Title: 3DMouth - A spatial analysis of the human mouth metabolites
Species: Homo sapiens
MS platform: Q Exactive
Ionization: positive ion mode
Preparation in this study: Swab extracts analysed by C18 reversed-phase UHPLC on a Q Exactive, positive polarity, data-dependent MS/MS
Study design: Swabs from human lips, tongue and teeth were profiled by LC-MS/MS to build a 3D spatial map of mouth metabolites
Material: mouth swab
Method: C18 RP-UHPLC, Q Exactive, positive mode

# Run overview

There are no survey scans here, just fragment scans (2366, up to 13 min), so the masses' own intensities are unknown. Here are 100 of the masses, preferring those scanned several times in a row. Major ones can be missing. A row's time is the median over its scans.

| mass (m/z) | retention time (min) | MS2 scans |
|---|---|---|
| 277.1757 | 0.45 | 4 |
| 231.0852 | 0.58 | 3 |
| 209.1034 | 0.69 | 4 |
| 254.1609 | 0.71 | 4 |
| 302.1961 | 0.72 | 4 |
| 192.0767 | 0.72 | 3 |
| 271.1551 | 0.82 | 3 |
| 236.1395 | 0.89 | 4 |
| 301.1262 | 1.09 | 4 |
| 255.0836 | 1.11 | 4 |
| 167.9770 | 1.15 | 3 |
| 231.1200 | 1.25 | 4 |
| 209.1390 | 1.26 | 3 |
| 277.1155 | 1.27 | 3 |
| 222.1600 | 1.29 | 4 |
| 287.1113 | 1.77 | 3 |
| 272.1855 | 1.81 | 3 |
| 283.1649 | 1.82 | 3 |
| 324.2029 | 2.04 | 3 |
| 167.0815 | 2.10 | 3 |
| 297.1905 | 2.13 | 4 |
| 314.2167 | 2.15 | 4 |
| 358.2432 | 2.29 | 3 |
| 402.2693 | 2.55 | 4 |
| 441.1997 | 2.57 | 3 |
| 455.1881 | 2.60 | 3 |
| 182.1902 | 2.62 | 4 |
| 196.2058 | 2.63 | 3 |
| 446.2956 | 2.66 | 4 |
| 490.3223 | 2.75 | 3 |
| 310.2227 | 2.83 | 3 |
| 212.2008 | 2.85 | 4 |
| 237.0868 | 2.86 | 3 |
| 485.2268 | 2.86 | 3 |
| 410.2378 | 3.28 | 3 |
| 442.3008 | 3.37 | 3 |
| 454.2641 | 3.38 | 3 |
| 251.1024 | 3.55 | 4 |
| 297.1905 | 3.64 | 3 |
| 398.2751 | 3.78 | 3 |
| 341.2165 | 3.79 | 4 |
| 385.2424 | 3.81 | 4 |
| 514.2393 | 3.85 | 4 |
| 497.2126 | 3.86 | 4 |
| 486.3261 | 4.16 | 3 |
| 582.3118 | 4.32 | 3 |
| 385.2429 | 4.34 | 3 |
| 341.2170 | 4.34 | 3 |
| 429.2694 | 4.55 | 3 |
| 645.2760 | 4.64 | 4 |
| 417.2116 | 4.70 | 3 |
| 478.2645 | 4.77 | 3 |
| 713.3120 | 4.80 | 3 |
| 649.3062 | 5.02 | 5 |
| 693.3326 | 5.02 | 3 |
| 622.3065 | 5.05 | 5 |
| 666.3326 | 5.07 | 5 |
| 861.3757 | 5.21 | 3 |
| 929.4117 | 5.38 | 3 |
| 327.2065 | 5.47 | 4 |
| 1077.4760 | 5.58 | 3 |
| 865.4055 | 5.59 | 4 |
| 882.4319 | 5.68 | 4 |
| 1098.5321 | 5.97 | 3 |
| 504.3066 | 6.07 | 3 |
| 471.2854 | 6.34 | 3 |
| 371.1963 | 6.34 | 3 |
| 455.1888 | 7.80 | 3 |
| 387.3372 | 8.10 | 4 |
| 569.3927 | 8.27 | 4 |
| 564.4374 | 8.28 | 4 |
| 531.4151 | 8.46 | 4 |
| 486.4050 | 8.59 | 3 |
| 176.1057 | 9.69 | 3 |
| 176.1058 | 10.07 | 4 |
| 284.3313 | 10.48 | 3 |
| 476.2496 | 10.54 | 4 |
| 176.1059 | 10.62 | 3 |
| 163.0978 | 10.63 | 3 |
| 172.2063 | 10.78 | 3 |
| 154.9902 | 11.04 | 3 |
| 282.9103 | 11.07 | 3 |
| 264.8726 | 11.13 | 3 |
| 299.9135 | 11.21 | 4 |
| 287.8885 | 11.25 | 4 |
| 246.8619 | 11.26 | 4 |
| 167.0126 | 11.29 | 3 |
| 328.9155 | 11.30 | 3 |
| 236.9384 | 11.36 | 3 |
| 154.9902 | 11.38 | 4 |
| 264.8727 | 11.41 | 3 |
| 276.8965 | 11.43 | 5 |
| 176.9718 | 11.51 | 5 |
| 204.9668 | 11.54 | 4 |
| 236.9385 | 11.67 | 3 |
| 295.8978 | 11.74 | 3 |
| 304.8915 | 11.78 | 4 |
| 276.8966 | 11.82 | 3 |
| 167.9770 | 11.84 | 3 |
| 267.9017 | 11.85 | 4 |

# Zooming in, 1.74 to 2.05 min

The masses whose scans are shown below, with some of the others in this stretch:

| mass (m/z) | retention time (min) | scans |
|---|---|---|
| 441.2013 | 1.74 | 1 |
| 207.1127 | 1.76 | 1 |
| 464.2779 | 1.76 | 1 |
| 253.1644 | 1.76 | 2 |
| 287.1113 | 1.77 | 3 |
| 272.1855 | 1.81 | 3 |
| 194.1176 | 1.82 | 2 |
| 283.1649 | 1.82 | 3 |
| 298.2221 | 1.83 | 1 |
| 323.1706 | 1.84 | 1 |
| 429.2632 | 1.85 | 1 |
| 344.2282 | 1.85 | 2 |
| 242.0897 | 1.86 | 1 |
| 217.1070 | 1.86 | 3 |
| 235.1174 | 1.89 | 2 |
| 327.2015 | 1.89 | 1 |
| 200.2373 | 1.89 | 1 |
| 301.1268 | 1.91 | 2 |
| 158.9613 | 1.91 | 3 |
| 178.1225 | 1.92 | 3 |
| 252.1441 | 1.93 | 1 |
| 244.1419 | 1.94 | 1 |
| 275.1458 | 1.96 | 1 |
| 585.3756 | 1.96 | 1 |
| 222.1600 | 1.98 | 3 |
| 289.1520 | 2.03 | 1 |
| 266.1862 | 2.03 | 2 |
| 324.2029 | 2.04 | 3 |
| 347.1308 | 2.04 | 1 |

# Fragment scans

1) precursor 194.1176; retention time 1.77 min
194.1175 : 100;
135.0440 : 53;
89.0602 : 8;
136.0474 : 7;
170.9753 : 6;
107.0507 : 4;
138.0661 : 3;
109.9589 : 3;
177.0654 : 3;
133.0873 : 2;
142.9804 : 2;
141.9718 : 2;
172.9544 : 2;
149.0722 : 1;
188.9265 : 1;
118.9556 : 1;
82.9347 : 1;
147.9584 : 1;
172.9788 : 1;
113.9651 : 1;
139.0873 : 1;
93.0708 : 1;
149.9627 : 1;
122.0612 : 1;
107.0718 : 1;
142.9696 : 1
The ion is C11H16NO2+. Estimated probability 0.99.

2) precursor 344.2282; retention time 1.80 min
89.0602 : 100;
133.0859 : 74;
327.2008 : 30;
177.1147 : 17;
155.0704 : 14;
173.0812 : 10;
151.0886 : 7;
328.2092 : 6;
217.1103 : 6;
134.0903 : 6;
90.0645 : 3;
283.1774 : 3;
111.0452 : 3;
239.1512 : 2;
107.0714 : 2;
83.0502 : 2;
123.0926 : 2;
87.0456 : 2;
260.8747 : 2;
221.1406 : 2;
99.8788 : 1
Best structure, with high confidence: heptaethylene glycol, OCCOCCOCCOCCOCCOCCOCCO (C14H30O8, [M+NH4]+). Estimated probability 0.95. Class: Organooxygen compounds.
Possible structures for C14H30O8 [M+NH4]+ (probability): heptaethylene glycol, OCCOCCOCCOCCOCCOCCOCCO, p=0.95 | not listed, p=0.05

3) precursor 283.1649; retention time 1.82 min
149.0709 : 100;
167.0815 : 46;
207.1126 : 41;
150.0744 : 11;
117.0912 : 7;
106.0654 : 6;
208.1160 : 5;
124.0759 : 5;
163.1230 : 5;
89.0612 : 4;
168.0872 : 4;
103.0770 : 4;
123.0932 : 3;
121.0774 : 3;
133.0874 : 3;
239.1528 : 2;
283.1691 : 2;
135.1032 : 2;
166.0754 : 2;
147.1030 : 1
C14H23N2O4+; most likely C14H22N2O4 as [M+H]+. No structure assigned. Estimated probability 0.99. Class: Benzene and substituted derivatives.

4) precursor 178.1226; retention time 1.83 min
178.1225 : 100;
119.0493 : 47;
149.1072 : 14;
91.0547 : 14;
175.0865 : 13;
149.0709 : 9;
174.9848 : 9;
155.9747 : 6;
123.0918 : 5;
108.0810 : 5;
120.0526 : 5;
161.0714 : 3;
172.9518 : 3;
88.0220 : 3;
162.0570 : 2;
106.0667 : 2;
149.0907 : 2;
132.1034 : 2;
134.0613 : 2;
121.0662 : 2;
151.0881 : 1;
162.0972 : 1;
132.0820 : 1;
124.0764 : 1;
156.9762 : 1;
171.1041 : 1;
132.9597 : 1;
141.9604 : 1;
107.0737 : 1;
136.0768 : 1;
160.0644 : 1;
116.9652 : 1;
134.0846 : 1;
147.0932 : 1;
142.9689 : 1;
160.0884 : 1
C11H16NO+; most likely C11H15NO as [M+H]+. No structure assigned. Estimated probability 0.97.

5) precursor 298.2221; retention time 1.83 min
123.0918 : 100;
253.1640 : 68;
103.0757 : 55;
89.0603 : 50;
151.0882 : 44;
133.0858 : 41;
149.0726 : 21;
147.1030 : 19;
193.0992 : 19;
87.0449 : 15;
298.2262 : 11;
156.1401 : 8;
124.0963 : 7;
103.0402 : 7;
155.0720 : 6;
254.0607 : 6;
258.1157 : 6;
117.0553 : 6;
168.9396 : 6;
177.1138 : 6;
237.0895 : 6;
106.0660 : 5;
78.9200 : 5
Losses from the precursor: C2H7N to 253.1640. Tentative composition C13H32NO6+. A better scan would help confirm this. Estimated probability 0.72.

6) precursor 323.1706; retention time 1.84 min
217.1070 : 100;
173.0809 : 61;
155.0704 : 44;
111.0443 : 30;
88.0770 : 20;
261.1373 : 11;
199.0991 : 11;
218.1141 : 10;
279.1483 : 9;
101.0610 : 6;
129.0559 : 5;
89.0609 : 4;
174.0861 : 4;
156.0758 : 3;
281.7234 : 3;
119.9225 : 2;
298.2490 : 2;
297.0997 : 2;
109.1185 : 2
The ion is C14H27O8+. Estimated probability 0.98. Class: Fatty Acyls.

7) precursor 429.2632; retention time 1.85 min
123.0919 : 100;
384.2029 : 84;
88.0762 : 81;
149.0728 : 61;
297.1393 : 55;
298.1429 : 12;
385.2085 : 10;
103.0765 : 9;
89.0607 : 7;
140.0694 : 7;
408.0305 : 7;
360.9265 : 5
Losses from the precursor: C2H7N to 384.2029. By mass alone: 89.0607 C4H9O2+, 88.0762 C4H10NO+.

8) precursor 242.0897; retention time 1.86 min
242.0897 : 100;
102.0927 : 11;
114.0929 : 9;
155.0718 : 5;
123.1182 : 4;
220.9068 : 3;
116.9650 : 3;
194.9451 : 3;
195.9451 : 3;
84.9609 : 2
The ion is C11H13N3NaO2+. This ion alone may not settle the call.

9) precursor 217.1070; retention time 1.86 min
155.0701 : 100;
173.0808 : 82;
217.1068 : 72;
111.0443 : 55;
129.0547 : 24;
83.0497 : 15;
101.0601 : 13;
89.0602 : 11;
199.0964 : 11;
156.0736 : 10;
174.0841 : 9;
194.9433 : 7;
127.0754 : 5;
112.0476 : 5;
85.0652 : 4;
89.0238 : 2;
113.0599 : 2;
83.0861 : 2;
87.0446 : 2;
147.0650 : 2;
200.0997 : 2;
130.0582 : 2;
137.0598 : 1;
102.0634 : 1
The ion is C10H17O5+. Estimated probability 0.99.

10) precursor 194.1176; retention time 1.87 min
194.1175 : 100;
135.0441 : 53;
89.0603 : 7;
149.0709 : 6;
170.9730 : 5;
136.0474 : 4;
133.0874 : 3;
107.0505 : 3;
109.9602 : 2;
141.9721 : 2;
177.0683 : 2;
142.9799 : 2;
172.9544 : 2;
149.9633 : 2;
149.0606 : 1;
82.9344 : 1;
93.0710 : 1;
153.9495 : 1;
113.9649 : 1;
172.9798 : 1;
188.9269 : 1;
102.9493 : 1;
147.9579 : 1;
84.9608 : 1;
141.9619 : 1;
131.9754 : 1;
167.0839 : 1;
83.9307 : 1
The ion is C11H16NO2+. Estimated probability 0.99.

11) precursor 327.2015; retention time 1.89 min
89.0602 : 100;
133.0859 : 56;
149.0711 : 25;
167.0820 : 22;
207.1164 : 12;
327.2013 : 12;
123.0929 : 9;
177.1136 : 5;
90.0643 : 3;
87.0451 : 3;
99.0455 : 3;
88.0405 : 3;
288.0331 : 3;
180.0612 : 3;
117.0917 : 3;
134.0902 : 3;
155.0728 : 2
Elutes with scan 2, and the two masses fit one molecule, C14H30O8, as [M+NH4]+ there and [M+H]+ here. Best structure, with high confidence: heptaethylene glycol, OCCOCCOCCOCCOCCOCCOCCO (C14H30O8, [M+H]+). Estimated probability 0.95. Class: Organooxygen compounds.
Possible structures for C14H30O8 [M+H]+ (probability): heptaethylene glycol, OCCOCCOCCOCCOCCOCCOCCO, p=0.95 | not listed, p=0.05

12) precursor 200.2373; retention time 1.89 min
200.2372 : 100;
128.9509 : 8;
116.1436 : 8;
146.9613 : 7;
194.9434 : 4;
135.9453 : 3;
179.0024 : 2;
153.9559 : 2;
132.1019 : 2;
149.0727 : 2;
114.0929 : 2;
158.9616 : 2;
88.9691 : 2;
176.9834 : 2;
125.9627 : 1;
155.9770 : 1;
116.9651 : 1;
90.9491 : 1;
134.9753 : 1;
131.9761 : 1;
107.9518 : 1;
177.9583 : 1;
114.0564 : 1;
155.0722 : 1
Tentative composition C13H30N+.

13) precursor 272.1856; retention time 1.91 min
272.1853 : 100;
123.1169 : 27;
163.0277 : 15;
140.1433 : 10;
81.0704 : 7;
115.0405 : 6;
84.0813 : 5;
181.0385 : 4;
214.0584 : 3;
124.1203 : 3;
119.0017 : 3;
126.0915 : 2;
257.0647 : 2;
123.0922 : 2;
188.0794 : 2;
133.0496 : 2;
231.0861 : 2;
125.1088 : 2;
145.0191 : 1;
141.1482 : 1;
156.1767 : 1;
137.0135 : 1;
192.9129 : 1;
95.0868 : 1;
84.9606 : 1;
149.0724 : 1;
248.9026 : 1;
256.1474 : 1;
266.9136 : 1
Losses from the precursor: C5H8O4 to 140.1433. C14H26NO4+; most likely C14H25NO4 as [M+H]+. No structure assigned. A better scan would help confirm this. Estimated probability 0.78.
Possible structures for C14H25NO4 [M+H]+ (probability): CC1(C)CC(OC(=O)CCCC(=O)O)CC(C)(C)N1, p=0.24 | COC(=O)CCC(=O)OC1CC(C)(C)NC(C)(C)C1, p=0.16 | CC(CC(=O)OC1CC(C)(C)NC(C)(C)C1)C(=O)O, p=0.04 | not listed, p=0.56

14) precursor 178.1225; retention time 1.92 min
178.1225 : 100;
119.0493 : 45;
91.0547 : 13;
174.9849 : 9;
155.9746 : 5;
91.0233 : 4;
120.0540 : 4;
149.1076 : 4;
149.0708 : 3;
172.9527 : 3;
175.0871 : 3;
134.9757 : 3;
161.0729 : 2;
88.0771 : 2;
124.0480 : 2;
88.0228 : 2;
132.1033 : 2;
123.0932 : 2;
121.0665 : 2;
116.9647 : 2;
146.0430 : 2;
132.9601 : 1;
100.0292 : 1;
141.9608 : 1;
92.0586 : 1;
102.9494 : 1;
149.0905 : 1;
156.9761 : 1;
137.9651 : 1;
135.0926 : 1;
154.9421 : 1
The ion is C11H16NO+. Estimated probability 1.00.

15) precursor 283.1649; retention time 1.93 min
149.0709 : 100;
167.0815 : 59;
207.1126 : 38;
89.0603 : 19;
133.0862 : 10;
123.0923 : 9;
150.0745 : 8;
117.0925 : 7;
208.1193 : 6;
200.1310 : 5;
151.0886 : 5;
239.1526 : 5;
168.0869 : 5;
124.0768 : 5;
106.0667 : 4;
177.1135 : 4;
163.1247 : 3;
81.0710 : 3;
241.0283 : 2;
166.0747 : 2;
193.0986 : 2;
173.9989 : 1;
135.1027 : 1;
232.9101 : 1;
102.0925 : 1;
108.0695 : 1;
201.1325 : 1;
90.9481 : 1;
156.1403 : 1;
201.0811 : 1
C14H23N2O4+; most likely C14H22N2O4 as [M+H]+. No structure assigned. Estimated probability 0.96. Class: Benzene and substituted derivatives.

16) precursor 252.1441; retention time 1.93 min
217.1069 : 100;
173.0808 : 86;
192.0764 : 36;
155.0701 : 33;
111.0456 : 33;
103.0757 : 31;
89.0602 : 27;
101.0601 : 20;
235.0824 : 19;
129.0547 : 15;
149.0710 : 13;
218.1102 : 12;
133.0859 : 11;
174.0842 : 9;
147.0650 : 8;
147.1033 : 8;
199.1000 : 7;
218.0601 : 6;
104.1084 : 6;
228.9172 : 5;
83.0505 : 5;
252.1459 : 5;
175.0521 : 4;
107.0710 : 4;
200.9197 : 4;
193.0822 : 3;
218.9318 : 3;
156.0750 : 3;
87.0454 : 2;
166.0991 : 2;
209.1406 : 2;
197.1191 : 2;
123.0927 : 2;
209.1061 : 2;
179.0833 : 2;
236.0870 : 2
Losses from the precursor: H2O + NH3 to 217.1069. Tentatively 6-[2-(2-hydroxyethoxy)ethoxy]-6-oxohexanoic acid, O=C(O)CCCCC(=O)OCCOCCO or a related isomer (C10H18O6, [M+NH4]+). Estimated probability 0.52.
Possible structures for C10H18O6 [M+NH4]+ (probability): 6-[2-(2-hydroxyethoxy)ethoxy]-6-oxohexanoic acid, O=C(O)CCCCC(=O)OCCOCCO, p=0.41 | bis(2-hydroxyethyl) hexanedioate, O=C(CCCCC(=O)OCCO)OCCO, p=0.22 | bis(2-hydroxyethyl) 3-methylpentanedioate, CC(CC(=O)OCCO)CC(=O)OCCO, p=0.04 | not listed, p=0.33

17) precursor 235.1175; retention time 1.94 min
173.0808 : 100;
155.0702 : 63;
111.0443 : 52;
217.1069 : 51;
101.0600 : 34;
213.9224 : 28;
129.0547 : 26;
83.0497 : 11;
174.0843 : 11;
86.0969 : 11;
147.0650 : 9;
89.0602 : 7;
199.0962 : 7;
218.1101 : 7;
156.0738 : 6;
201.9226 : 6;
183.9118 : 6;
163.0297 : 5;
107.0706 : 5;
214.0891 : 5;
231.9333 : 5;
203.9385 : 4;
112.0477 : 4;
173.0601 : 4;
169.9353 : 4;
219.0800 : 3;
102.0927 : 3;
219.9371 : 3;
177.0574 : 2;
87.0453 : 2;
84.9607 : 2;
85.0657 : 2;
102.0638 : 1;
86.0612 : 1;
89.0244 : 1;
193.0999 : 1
Appears at about the same time as scan 16, and the two masses fit one molecule, C10H18O6, as [M+NH4]+ there and [M+H]+ here. Without that clue: [M+NH4]+ of C11H11N3O2. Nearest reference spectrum Piroximone, CCc1[nH]c(=O)[nH]c1C(=O)c1ccncc1; the fit is partial, so an isomer is as likely. Compound class: Organooxygen compounds.

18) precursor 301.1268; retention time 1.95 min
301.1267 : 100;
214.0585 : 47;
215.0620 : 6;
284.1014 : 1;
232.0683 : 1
C13H18N4NaO3+; most likely C13H18N4O3 as [M+Na]+. No structure assigned. This ion alone may not settle the call. Estimated probability 0.80.

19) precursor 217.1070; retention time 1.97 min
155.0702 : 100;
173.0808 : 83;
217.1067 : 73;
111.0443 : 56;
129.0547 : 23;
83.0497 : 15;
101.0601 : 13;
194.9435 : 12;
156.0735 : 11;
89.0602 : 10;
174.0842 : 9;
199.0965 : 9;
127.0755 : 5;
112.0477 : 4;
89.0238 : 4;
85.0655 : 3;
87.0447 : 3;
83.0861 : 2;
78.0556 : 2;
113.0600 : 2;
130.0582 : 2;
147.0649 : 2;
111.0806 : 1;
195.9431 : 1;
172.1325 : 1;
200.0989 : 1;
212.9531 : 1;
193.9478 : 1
The ion is C10H17O5+. Estimated probability 0.99.

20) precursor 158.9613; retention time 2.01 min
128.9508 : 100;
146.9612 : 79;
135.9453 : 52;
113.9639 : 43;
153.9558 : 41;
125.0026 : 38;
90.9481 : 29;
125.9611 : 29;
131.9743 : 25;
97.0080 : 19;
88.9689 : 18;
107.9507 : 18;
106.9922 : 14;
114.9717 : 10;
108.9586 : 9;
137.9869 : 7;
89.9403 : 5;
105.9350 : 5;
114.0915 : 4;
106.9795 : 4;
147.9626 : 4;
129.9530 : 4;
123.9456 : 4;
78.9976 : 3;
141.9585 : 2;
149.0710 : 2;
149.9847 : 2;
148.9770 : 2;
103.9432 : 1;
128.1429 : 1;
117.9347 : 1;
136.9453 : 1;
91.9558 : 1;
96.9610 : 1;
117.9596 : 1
Reads as salt cluster ion. Estimated probability 0.80.

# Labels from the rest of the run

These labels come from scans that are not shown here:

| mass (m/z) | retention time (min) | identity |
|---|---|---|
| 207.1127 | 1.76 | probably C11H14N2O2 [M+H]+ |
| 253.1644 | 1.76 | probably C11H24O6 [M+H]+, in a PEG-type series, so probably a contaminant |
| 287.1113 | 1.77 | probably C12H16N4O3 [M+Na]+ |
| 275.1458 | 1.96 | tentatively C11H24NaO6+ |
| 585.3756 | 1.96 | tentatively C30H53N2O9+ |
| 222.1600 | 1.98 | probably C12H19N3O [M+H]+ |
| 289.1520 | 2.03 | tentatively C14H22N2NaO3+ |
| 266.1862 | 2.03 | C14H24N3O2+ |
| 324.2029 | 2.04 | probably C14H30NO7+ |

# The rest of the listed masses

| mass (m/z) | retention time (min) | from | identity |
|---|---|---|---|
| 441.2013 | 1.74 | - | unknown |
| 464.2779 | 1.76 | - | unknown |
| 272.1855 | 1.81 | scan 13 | probably C14H25NO4 [M+H]+ |
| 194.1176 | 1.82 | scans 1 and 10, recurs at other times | C11H16NO2+ (perhaps background, or a peak's tail) |
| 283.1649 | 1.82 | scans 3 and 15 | probably C14H22N2O4 [M+H]+ |
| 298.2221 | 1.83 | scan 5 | tentatively C13H32NO6+, in a PEG-type series, so probably a contaminant |
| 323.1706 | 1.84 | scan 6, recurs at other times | C14H27O8+ (perhaps background, or a peak's tail) |
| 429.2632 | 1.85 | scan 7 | unknown |
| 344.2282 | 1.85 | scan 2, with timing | probably [M+NH4]+ of the molecule that gives 327.2015 (heptaethylene glycol), usually a lab contaminant |
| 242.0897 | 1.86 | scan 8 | probably C11H13N3NaO2+ |
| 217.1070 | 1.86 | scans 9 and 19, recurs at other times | C10H17O5+ (perhaps background, or a peak's tail) |
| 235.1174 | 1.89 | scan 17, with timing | tentatively Piroximone or an isomer, C11H11N3O2 [M+NH4]+, though it may just be [M+H]+ of the molecule that gives 252.1441 (C10H18O6), usually a lab contaminant |
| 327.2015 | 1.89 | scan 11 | heptaethylene glycol, C14H30O8 [M+H]+, usually a lab contaminant |
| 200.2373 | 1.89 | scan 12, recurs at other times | tentatively C13H30N+ (perhaps background, or a peak's tail) |
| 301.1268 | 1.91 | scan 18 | probably C13H18N4O3 [M+Na]+ |
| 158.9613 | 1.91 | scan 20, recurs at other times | probably a salt cluster ion (perhaps background, or a peak's tail) |
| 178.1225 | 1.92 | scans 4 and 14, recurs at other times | probably C11H15NO [M+H]+ (perhaps background, or a peak's tail) |
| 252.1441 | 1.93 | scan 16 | tentatively 6-[2-(2-hydroxyethoxy)ethoxy]-6-oxohexanoic acid or an isomer, C10H18O6 [M+NH4]+, usually a lab contaminant |
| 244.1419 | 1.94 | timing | probably [M+Na]+ of the molecule that gives 222.1600 (C12H19N3O) |
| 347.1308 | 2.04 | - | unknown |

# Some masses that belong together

- At 1.89 min, 2 masses probably come from one molecule, heptaethylene glycol (C14H30O8), usually a lab contaminant: 327.2015 [M+H]+ and 344.2282 [M+NH4]+.
- At 1.98 min, 2 masses probably come from one molecule, C12H19N3O: 222.1600 [M+H]+ and 244.1419 [M+Na]+.